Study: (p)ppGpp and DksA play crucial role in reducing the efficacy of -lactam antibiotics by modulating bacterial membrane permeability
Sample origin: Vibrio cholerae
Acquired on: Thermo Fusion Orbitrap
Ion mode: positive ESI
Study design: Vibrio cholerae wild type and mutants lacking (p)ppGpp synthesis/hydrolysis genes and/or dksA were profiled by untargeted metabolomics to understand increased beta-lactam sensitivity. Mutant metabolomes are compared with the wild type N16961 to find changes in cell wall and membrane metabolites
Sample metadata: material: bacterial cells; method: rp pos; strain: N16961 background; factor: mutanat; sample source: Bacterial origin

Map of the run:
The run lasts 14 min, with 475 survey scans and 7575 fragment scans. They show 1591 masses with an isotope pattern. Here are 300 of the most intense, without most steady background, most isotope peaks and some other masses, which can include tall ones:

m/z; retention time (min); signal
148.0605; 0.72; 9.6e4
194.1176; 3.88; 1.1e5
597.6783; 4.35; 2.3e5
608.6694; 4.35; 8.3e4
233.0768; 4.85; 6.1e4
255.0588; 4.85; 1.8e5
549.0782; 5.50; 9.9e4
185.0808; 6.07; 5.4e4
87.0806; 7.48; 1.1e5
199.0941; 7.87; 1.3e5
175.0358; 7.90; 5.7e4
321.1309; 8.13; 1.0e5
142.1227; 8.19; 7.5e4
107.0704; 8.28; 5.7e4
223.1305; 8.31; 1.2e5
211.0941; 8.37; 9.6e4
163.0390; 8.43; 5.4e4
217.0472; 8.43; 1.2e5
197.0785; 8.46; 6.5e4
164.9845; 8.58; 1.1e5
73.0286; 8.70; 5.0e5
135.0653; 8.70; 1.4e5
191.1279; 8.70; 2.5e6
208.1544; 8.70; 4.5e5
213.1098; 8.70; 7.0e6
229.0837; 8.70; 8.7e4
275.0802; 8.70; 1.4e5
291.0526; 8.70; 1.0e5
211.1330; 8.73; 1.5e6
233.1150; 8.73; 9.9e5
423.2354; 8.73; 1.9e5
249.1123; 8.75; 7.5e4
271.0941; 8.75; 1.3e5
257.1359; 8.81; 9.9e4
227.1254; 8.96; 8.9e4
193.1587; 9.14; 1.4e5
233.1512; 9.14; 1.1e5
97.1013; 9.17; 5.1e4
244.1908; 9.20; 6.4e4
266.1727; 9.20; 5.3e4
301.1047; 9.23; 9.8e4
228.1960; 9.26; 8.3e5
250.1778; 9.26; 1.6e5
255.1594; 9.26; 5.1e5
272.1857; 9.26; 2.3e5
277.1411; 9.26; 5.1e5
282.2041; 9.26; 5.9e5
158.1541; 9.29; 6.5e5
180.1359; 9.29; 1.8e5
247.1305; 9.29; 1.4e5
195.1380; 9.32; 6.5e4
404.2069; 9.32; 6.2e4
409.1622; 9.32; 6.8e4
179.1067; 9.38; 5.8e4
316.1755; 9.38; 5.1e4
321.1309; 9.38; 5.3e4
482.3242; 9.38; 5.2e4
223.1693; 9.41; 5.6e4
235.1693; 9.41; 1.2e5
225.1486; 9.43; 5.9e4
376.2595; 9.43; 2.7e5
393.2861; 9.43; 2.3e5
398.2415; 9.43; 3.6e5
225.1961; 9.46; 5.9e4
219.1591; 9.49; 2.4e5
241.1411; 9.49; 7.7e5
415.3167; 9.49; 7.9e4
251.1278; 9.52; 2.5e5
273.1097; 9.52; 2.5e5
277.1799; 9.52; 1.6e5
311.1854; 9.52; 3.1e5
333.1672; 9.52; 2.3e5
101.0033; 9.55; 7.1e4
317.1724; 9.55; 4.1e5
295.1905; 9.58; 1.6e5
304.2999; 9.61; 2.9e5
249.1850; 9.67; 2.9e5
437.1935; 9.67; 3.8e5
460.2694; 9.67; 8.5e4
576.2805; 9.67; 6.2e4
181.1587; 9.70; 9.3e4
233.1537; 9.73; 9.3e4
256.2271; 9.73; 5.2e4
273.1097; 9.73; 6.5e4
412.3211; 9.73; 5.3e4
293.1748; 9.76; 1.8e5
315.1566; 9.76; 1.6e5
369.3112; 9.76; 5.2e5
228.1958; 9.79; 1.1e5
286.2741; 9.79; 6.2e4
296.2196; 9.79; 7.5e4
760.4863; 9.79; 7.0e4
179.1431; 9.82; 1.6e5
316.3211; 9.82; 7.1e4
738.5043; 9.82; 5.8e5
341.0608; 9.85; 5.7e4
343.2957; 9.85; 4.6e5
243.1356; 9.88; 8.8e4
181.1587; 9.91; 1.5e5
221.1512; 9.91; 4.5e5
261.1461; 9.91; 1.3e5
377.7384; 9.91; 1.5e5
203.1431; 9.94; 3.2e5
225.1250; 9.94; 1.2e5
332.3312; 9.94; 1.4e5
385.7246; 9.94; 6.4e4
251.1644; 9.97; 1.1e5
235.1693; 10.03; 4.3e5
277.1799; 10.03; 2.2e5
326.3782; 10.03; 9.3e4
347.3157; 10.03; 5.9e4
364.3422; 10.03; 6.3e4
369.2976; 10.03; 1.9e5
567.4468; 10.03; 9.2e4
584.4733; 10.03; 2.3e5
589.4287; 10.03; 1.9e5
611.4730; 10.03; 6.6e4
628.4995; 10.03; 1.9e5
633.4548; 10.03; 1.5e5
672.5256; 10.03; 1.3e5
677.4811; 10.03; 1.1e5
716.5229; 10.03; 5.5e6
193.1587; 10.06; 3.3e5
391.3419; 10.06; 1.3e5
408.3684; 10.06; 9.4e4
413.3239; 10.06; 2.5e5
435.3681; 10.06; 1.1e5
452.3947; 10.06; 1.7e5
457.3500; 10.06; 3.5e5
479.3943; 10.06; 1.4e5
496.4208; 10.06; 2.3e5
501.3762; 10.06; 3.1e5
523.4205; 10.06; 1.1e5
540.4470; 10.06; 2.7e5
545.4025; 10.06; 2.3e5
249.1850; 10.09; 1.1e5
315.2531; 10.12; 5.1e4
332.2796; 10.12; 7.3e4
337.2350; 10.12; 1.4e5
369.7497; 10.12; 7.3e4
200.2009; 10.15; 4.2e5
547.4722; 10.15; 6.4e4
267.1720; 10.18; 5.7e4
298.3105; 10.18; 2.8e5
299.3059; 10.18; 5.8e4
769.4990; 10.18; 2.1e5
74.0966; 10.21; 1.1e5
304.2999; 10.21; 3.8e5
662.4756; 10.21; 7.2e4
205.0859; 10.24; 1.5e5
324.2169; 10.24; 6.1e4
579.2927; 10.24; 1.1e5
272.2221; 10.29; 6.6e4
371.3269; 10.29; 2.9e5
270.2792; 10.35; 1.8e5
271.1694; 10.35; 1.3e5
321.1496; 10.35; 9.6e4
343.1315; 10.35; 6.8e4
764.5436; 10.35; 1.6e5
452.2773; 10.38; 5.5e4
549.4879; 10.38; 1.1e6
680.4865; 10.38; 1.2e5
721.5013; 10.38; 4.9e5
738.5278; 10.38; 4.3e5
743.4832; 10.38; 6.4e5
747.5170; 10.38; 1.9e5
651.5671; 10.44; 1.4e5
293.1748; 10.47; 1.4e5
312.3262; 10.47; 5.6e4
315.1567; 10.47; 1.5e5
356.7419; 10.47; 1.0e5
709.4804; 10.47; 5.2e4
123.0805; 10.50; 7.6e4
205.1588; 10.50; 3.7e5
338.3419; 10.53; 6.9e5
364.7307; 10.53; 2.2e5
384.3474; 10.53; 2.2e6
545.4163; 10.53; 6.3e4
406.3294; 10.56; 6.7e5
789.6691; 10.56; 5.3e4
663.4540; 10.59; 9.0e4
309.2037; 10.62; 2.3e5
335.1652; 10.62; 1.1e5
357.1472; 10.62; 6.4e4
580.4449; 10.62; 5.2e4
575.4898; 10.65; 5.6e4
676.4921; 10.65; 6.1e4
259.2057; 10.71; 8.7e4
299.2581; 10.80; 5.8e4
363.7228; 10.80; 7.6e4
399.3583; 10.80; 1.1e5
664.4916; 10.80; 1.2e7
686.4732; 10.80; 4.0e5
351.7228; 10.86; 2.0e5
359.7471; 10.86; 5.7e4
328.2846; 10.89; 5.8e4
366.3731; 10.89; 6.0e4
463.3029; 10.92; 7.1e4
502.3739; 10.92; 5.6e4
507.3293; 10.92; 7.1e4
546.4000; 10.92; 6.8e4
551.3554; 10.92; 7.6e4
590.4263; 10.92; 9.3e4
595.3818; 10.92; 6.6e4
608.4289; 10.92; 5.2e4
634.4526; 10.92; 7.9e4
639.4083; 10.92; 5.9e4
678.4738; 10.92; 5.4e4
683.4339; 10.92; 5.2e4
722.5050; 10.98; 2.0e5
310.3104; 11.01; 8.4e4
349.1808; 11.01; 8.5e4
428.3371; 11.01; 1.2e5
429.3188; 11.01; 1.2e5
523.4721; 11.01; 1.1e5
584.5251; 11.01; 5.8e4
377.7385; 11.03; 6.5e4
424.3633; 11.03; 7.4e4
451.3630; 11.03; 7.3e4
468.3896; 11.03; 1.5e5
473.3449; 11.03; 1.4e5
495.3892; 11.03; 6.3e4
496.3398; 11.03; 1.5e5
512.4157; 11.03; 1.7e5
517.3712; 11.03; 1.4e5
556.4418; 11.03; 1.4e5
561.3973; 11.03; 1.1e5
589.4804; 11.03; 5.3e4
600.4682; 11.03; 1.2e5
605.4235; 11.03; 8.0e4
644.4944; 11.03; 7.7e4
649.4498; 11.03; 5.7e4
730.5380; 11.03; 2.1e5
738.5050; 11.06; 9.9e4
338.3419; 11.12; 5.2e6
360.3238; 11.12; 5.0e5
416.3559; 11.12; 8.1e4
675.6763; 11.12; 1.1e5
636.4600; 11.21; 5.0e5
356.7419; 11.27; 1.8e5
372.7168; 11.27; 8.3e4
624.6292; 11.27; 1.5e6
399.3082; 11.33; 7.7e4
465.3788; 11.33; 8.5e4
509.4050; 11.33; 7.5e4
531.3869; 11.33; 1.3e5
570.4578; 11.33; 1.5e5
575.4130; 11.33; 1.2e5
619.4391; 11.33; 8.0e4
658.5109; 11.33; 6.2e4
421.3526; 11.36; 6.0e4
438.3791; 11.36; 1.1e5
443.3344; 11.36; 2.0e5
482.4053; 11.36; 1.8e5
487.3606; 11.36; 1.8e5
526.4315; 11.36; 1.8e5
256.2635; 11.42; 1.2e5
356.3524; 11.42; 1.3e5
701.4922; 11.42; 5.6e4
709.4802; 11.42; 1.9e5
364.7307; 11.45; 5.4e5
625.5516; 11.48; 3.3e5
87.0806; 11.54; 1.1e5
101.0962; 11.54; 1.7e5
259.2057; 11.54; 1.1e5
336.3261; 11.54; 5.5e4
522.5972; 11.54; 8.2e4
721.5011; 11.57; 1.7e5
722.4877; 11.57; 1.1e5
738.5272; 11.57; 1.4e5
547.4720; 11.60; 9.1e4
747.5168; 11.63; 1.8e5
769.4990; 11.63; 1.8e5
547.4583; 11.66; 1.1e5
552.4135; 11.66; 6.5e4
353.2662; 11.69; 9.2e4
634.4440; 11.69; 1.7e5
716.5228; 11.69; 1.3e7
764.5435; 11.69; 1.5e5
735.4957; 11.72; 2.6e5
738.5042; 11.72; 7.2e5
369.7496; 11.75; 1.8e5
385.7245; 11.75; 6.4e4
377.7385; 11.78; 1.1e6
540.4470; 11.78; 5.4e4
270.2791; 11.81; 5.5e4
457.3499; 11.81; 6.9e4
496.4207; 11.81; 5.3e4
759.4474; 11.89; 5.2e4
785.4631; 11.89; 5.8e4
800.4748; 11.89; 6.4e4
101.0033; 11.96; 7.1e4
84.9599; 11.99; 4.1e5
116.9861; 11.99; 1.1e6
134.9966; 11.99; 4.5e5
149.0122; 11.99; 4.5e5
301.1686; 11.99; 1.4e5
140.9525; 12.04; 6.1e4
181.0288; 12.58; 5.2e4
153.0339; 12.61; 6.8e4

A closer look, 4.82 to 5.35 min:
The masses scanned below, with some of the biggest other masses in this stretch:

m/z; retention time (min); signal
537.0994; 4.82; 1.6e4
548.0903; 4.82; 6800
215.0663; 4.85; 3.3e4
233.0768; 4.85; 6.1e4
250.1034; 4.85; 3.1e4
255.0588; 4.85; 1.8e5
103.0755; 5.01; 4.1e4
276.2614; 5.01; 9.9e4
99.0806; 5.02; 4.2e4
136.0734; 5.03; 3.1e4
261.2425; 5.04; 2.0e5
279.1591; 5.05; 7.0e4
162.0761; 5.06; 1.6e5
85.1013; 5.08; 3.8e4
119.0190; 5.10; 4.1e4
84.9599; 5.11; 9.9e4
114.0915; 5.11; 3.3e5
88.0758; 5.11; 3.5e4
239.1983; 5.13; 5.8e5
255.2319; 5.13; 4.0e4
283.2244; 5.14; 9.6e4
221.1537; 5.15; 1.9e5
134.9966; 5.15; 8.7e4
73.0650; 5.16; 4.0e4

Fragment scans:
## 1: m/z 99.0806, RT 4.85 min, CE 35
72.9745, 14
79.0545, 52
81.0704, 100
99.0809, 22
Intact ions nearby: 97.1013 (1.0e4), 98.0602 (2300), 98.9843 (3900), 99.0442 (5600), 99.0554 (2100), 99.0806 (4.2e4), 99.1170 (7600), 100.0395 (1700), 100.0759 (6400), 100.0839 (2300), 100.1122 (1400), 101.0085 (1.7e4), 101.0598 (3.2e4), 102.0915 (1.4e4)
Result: The ion is C6H11O+.
Peak formulas, by exact mass: 99.0809: precursor; 81.0704: C6H9+ (loss of H2O)
Chance of each structure for C6H10O [M+H]+: 8% Cyclohexanone, O=C1CCCCC1; 5% 1-methyl-2-methylidenecyclobutan-1-ol, C=C1CCC1(C)O; 5% spiro[2.3]hexan-6-ol, OC1CCC12CC2; 3% 1-methyl-2-oxabicyclo[2.2.0]hexane, CC12CCC1CO2; 79% none of these

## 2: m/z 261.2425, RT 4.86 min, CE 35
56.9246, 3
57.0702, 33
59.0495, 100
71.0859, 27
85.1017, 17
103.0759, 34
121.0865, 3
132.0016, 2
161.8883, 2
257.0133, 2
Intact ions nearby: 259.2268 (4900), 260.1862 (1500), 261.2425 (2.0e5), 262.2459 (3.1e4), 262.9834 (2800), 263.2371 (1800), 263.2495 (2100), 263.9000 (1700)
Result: Likely formula C15H32O3 ([M+H]+, ion C15H33O3+). Likely class: Organooxygen compounds.
Peak formulas, by exact mass: 103.0759: C5H11O2+; 85.1017: C6H13+; 71.0859: C5H11+; 59.0495: C3H7O+; 57.0702: C4H9+
Chance of each structure for C15H32O3 [M+H]+: 45% 1-[2-(2-methoxyethoxy)ethoxy]decane, CCCCCCCCCCOCCOCCOC; 55% none of these

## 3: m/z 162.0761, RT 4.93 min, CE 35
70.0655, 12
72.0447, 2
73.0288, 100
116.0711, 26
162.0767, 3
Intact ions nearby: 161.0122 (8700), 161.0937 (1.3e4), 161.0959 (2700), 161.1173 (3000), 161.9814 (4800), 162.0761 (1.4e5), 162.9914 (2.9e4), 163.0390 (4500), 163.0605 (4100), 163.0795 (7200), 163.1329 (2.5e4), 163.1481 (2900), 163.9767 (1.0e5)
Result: The ion is C6H12NO4+.
Peak formulas, by exact mass: 162.0767: precursor; 116.0711: C5H10NO2+ (loss of CH2O2); 73.0288: C3H5O2+ (loss of C3H7NO2); 70.0655: C4H8N+ (loss of C2H4O4)

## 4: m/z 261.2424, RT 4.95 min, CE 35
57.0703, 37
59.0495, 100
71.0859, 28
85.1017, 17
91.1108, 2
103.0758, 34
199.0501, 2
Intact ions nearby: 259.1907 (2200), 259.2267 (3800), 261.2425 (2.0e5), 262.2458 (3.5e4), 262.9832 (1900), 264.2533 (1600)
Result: Likely formula C15H32O3 ([M+H]+, ion C15H33O3+). Likely class: Organooxygen compounds.
Peak formulas, by exact mass: 103.0758: C5H11O2+; 85.1017: C6H13+; 71.0859: C5H11+; 59.0495: C3H7O+; 57.0703: C4H9+
Chance of each structure for C15H32O3 [M+H]+: 45% 1-[2-(2-methoxyethoxy)ethoxy]decane, CCCCCCCCCCOCCOCCOC; 55% none of these

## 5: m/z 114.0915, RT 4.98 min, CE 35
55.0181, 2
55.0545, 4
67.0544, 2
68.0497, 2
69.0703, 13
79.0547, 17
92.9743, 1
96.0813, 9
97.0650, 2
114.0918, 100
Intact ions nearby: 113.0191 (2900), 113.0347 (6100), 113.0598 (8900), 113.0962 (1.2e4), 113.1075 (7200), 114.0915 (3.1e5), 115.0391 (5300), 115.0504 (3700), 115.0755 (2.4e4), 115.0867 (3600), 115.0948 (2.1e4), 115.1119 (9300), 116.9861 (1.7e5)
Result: The ion is C6H12NO+.
Peak formulas, by exact mass: 114.0918: precursor; 97.0650: C6H9O+ (loss of NH3); 96.0813: C6H10N+ (loss of H2O); 79.0547: C6H7+ (loss of H2O + NH3); 69.0703: C5H9+ (loss of CH3NO); 68.0497: C4H6N+ (loss of C2H6O); 67.0544: C5H7+ (loss of CH5NO); 55.0545: C4H7+ (loss of C2H5NO); 55.0181: C3H3O+ (loss of C3H9N)

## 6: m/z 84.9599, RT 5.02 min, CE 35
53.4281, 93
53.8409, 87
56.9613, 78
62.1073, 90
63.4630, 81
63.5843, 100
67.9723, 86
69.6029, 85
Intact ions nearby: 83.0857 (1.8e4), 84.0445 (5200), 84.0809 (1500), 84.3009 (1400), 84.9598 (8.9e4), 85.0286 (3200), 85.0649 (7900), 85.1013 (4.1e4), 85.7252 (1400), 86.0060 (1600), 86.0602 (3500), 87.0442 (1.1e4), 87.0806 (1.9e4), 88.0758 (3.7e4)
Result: Reads as inorganic or metal-containing ion.

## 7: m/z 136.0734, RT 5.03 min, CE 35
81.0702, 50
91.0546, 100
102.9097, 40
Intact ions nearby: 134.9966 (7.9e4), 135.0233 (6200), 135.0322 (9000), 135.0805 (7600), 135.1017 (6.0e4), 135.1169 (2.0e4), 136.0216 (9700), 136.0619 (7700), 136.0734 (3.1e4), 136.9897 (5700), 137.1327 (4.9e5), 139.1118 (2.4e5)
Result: The ion is C6H11NNaO+. Another ion of the same compound would help confirm this.

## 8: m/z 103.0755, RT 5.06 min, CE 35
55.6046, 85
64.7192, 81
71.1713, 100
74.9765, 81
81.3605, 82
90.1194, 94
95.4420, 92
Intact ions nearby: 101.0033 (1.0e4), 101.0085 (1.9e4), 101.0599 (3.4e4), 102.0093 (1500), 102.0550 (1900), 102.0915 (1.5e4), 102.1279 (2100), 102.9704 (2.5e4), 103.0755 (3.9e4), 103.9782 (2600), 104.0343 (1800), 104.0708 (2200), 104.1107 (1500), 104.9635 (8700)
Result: The ion is C5H11O2+. A better scan would help confirm this. Some main peaks are unassigned, so the spectrum may be mixed.

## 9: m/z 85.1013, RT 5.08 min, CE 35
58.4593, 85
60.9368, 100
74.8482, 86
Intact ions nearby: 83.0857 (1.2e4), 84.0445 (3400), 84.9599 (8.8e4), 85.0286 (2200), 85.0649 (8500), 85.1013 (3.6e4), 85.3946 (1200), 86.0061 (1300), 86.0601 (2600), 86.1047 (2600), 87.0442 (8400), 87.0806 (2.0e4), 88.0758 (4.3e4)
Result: The ion is C6H13+. Possibly formed in the source. Some main peaks are unassigned, so the spectrum may be mixed. The spectrum may be mixed.

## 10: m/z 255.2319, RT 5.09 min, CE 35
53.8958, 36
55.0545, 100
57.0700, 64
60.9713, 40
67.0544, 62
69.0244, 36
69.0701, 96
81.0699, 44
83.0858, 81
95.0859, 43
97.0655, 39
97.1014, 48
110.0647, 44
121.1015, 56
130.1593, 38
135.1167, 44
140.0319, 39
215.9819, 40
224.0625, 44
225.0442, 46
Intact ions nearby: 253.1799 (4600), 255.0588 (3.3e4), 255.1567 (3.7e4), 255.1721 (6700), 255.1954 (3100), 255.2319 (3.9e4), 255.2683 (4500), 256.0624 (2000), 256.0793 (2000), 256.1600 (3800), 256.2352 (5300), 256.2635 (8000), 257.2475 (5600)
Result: A weak lead: FA 16:1, C16H30O2, [M+H]+. The spectrum may be mixed.
Peak formulas, by exact mass: 135.1167: C10H15+; 121.1015: C9H13+; 97.1014: C7H13+; 97.0655: C6H9O+; 95.0859: C7H11+; 83.0858: C6H11+; 81.0699: C6H9+; 69.0701: C5H9+; 67.0544: C5H7+; 57.0700: C4H9+; 55.0545: C4H7+

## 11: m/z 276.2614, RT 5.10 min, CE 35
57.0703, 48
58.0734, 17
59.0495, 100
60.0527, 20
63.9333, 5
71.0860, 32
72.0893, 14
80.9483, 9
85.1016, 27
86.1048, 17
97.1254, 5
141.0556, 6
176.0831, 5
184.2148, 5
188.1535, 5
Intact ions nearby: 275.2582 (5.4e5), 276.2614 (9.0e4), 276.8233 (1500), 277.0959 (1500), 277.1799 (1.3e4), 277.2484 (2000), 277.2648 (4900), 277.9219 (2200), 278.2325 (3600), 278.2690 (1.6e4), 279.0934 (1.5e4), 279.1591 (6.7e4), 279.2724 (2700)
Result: Likely formula C16H34O3 ([M+H]+, ion C16H35O3+). The selected precursor is its M+1 isotope peak.

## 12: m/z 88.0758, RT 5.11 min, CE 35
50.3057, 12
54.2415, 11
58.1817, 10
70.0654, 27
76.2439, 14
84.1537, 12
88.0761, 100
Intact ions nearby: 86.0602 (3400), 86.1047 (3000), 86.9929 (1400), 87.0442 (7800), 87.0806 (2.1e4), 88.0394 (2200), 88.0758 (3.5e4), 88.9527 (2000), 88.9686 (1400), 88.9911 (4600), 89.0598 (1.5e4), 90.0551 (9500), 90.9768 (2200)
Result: The ion is C4H10NO+. A better scan would help confirm this.

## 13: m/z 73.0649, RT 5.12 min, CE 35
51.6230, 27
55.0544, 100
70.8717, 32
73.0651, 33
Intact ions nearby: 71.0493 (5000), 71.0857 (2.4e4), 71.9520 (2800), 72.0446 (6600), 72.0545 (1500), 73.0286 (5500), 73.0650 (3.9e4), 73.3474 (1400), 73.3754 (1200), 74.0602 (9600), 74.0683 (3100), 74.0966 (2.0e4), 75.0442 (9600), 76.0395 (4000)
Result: The ion is C4H9O+. A better scan would help confirm this.
Peak formulas, by exact mass: 73.0651: precursor; 55.0544: C4H7+ (loss of H2O)
Chance of each structure for C4H8O [M+H]+: 13% 2-methylpropanal, CC(C)C=O; 9% 3-Buten-1-ol, C=CCCO; 7% Butanone, CCC(C)=O; 5% Cyclobutanol, OC1CCC1; 66% none of these

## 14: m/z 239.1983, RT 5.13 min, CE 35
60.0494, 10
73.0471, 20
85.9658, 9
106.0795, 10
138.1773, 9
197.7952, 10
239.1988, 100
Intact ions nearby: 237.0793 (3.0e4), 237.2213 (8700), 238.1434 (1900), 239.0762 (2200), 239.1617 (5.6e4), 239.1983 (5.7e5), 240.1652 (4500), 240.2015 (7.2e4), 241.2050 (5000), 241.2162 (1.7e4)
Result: Best ion formula, uncertain: C13H28NaO2+. Another ion of the same compound would help confirm this.

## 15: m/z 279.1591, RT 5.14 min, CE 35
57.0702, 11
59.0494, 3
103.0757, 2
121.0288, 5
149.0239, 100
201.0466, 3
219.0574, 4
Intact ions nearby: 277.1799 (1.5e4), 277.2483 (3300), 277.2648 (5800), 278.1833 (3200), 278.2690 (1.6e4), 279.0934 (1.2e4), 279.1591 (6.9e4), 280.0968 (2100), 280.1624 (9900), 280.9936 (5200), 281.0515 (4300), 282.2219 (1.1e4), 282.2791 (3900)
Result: [M+H]+ of C16H22O4; probably Dibutyl phthalate, CCCCOC(=O)c1ccccc1C(=O)OCCCC or a near isomer. Likely class: Benzene and substituted derivatives.
Peak formulas, by exact mass: 149.0239: C8H5O3+; 121.0288: C7H5O2+; 57.0702: C4H9+

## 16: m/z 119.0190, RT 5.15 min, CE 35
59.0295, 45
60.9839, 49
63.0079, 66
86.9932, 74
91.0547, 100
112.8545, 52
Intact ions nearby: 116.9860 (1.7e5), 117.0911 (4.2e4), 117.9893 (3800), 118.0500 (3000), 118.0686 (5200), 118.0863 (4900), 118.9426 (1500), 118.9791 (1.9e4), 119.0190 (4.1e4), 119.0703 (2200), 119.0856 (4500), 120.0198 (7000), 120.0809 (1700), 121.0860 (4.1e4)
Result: Reads as magnesium adduct ion (MgC2H7O4+). A better scan would help confirm this.

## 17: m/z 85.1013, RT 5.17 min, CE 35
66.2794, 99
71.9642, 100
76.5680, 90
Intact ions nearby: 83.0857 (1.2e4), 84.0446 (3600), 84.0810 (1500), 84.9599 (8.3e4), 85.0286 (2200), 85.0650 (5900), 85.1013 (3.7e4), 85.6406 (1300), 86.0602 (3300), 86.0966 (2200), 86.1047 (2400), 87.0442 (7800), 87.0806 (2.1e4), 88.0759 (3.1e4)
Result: The ion is C6H13+. Possibly formed in the source. Some main peaks are unassigned, so the spectrum may be mixed. The spectrum may be mixed.

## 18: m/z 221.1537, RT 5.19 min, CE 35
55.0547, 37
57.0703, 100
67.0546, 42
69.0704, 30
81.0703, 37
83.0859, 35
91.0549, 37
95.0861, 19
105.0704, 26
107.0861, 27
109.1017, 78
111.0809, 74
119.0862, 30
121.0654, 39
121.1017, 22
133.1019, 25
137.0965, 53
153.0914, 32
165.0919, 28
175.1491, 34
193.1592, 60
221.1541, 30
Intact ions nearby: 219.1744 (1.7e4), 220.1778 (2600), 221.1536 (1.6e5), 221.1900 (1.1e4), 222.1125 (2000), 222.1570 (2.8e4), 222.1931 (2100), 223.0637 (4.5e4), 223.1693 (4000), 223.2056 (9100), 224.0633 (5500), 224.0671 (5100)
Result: The ion is C14H21O2+.
Peak formulas, by exact mass: 221.1541: precursor; 193.1592: C13H21O+ (loss of CO); 175.1491: C13H19+ (loss of CH2O2); 165.0919: C10H13O2+ (loss of C4H8); 153.0914: C9H13O2+ (loss of C5H8); 137.0965: C9H13O+ (loss of C5H8O); 133.1019: C10H13+ (loss of C4H8O2); 121.1017: C9H13+; 121.0654: C8H9O+; 119.0862: C9H11+; 111.0809: C7H11O+; 109.1017: C8H13+; 107.0861: C8H11+; 105.0704: C8H9+; 95.0861: C7H11+; 91.0549: C7H7+; 83.0859: C6H11+; 81.0703: C6H9+; 69.0704: C5H9+; 67.0546: C5H7+; 57.0703: C4H9+; 55.0547: C4H7+

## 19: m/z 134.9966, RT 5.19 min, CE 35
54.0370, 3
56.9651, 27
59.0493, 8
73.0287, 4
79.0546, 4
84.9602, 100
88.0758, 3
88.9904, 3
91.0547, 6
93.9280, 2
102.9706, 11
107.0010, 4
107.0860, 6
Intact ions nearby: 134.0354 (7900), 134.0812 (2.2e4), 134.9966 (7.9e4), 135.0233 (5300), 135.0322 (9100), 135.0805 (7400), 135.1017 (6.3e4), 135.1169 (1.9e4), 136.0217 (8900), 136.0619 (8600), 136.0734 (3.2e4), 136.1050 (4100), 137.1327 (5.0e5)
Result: Reads as calcium adduct ion (CaC2H7O4+). The spectrum may be mixed.

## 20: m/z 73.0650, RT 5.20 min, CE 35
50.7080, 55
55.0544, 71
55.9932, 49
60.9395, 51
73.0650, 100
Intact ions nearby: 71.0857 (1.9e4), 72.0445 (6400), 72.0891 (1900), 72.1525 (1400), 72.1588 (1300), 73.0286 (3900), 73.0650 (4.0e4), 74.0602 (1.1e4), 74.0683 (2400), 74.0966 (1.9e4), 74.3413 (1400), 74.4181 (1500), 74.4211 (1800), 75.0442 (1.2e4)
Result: Likely formula C4H8O ([M+H]+, ion C4H9O+).

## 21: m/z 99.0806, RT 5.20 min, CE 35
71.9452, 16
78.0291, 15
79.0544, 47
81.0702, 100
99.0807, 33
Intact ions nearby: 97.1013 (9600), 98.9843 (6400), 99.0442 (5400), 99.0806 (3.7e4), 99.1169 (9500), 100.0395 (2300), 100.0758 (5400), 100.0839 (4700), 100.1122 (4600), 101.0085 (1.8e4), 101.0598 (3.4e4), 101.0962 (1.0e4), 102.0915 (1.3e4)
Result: The ion is C6H11O+.
Peak formulas, by exact mass: 99.0807: precursor; 81.0702: C6H9+ (loss of H2O)
Chance of each structure for C6H10O [M+H]+: 14% Cyclohexanone, O=C1CCCCC1; 6% spiro[2.3]hexan-6-ol, OC1CCC12CC2; 4% 1-methyl-2-methylidenecyclobutan-1-ol, C=C1CCC1(C)O; 76% none of these

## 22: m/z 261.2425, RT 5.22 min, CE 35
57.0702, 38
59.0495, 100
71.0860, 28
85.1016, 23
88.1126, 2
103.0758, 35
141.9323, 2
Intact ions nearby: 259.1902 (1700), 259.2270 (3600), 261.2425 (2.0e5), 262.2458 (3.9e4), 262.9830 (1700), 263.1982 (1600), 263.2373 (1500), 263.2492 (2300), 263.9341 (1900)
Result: Likely formula C15H32O3 ([M+H]+, ion C15H33O3+). Likely class: Organooxygen compounds.
Peak formulas, by exact mass: 103.0758: C5H11O2+; 85.1016: C6H13+; 71.0860: C5H11+; 59.0495: C3H7O+; 57.0702: C4H9+
Chance of each structure for C15H32O3 [M+H]+: 45% 1-[2-(2-methoxyethoxy)ethoxy]decane, CCCCCCCCCCOCCOCCOC; 55% none of these

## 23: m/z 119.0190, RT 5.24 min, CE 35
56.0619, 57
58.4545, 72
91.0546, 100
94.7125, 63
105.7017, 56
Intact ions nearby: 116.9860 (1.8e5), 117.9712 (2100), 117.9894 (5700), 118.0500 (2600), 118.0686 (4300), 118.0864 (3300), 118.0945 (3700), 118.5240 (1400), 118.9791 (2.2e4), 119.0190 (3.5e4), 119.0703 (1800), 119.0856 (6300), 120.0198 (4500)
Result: Reads as magnesium adduct ion (MgC2H7O4+). A better scan would help confirm this. The spectrum may be mixed.

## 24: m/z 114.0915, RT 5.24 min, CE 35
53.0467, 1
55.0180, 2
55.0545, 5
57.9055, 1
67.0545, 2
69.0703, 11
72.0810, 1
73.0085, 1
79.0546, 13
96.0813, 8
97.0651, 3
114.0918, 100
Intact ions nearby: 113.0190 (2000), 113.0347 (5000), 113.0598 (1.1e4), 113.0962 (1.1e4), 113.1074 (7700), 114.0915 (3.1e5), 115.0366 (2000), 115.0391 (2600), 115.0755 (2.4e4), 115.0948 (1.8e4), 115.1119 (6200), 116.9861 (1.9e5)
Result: The ion is C6H12NO+.
Peak formulas, by exact mass: 114.0918: precursor; 97.0651: C6H9O+ (loss of NH3); 96.0813: C6H10N+ (loss of H2O); 79.0546: C6H7+ (loss of H2O + NH3); 72.0810: C4H10N+ (loss of C2H2O); 69.0703: C5H9+ (loss of CH3NO); 67.0545: C5H7+ (loss of CH5NO); 55.0545: C4H7+ (loss of C2H5NO); 55.0180: C3H3O+ (loss of C3H9N)

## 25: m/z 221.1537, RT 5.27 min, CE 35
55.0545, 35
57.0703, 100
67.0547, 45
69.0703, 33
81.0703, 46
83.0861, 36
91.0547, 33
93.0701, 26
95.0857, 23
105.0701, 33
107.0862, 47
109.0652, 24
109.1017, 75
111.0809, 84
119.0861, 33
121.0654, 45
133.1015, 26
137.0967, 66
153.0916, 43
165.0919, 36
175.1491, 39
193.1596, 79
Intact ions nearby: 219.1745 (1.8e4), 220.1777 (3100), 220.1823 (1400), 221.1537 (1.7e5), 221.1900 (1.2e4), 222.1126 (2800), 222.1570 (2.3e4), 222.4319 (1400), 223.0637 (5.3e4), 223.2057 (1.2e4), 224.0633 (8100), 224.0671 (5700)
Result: The ion is C14H21O2+.
Peak formulas, by exact mass: 193.1596: C13H21O+ (loss of CO); 175.1491: C13H19+ (loss of CH2O2); 165.0919: C10H13O2+ (loss of C4H8); 153.0916: C9H13O2+ (loss of C5H8); 137.0967: C9H13O+ (loss of C5H8O); 133.1015: C10H13+ (loss of C4H8O2); 121.0654: C8H9O+; 119.0861: C9H11+; 111.0809: C7H11O+; 109.1017: C8H13+; 109.0652: C7H9O+; 107.0862: C8H11+; 105.0701: C8H9+; 95.0857: C7H11+; 93.0701: C7H9+; 91.0547: C7H7+; 83.0861: C6H11+; 81.0703: C6H9+; 69.0703: C5H9+; 67.0547: C5H7+; 57.0703: C4H9+; 55.0545: C4H7+

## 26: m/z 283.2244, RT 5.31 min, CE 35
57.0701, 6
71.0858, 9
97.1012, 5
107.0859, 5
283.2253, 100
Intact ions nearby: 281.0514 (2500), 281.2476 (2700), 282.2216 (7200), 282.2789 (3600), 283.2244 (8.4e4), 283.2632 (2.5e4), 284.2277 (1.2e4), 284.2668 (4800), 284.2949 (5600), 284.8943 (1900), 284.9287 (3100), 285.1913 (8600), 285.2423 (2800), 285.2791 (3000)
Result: Likely formula C15H32O3 ([M+Na]+, ion C15H32NaO3+). Likely class: Organooxygen compounds. Another ion of the same compound would help confirm this.
Peak formulas, by exact mass: 283.2253: precursor; 107.0859: C8H11+; 97.1012: C7H13+; 71.0858: C5H11+; 57.0701: C4H9+

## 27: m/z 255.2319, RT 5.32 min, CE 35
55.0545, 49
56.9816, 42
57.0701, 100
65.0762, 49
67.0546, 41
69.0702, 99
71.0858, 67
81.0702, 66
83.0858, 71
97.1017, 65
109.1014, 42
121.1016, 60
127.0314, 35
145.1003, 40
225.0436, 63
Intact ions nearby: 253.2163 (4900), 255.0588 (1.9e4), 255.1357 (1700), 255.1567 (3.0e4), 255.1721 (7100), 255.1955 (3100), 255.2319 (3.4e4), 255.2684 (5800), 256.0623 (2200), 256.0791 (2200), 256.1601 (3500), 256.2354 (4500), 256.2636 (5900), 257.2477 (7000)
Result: The ion is C16H31O2+. Likely class: Fatty Acyls.
Peak formulas, by exact mass: 121.1016: C9H13+; 109.1014: C8H13+; 97.1017: C7H13+; 83.0858: C6H11+; 81.0702: C6H9+; 71.0858: C5H11+; 69.0702: C5H9+; 67.0546: C5H7+; 57.0701: C4H9+; 55.0545: C4H7+

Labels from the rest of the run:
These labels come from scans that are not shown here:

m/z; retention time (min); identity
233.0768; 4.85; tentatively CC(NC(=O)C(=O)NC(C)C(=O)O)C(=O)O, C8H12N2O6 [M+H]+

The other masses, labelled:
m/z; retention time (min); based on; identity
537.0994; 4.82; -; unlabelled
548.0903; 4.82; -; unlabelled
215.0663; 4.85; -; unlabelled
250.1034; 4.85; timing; probably [M+NH4]+ of the molecule that gives 233.0768 (tentatively CC(NC(=O)C(=O)NC(C)C(=O)O)C(=O)O)
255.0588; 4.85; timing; probably [M+Na]+ of the molecule that gives 233.0768 (tentatively CC(NC(=O)C(=O)NC(C)C(=O)O)C(=O)O)
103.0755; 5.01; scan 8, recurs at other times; probably C5H11O2+ (the spectrum may be mixed) (perhaps background, or a peak's tail)
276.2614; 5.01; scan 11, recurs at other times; perhaps an isotope peak of C16H35O3+ (perhaps background, or a peak's tail)
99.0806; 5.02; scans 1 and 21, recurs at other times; C6H11O+ (perhaps background, or a peak's tail)
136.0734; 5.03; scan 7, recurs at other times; probably C6H11NNaO+ (perhaps background, or a peak's tail)
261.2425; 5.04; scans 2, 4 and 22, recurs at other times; probably C15H32O3 [M+H]+ (perhaps background, or a peak's tail)
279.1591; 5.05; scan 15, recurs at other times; likely Dibutyl phthalate or an isomer, C16H22O4 [M+H]+, usually a lab contaminant (perhaps background, or a peak's tail)
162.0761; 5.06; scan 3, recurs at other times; C6H12NO4+ (perhaps background, or a peak's tail)
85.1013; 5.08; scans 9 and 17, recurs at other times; probably C6H13+ (the spectrum may be mixed) (perhaps background, or a peak's tail)
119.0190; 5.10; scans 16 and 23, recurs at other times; probably a magnesium adduct ion (perhaps background, or a peak's tail)
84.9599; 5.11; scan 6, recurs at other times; probably an inorganic or metal-containing ion (perhaps background, or a peak's tail)
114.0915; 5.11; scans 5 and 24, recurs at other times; C6H12NO+ (perhaps background, or a peak's tail)
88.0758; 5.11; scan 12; probably C4H10NO+
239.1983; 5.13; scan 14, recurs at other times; tentatively C13H28NaO2+ (perhaps background, or a peak's tail)
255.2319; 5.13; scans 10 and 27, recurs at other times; tentatively FA 16:1, C16H30O2 [M+H]+ (the spectrum may be mixed) (perhaps background, or a peak's tail)
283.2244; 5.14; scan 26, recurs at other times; probably C15H32O3 [M+Na]+ (perhaps background, or a peak's tail)
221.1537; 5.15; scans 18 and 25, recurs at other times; C14H21O2+ (perhaps background, or a peak's tail)
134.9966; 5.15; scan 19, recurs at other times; probably a calcium adduct ion (perhaps background, or a peak's tail)
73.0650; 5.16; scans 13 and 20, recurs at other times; probably C4H8O [M+H]+ (perhaps background, or a peak's tail)

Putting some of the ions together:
- At 4.85 min, 3 masses probably come from one molecule, tentatively CC(NC(=O)C(=O)NC(C)C(=O)O)C(=O)O (C8H12N2O6): 233.0768 [M+H]+, 255.0588 [M+Na]+ and 250.1034 [M+NH4]+.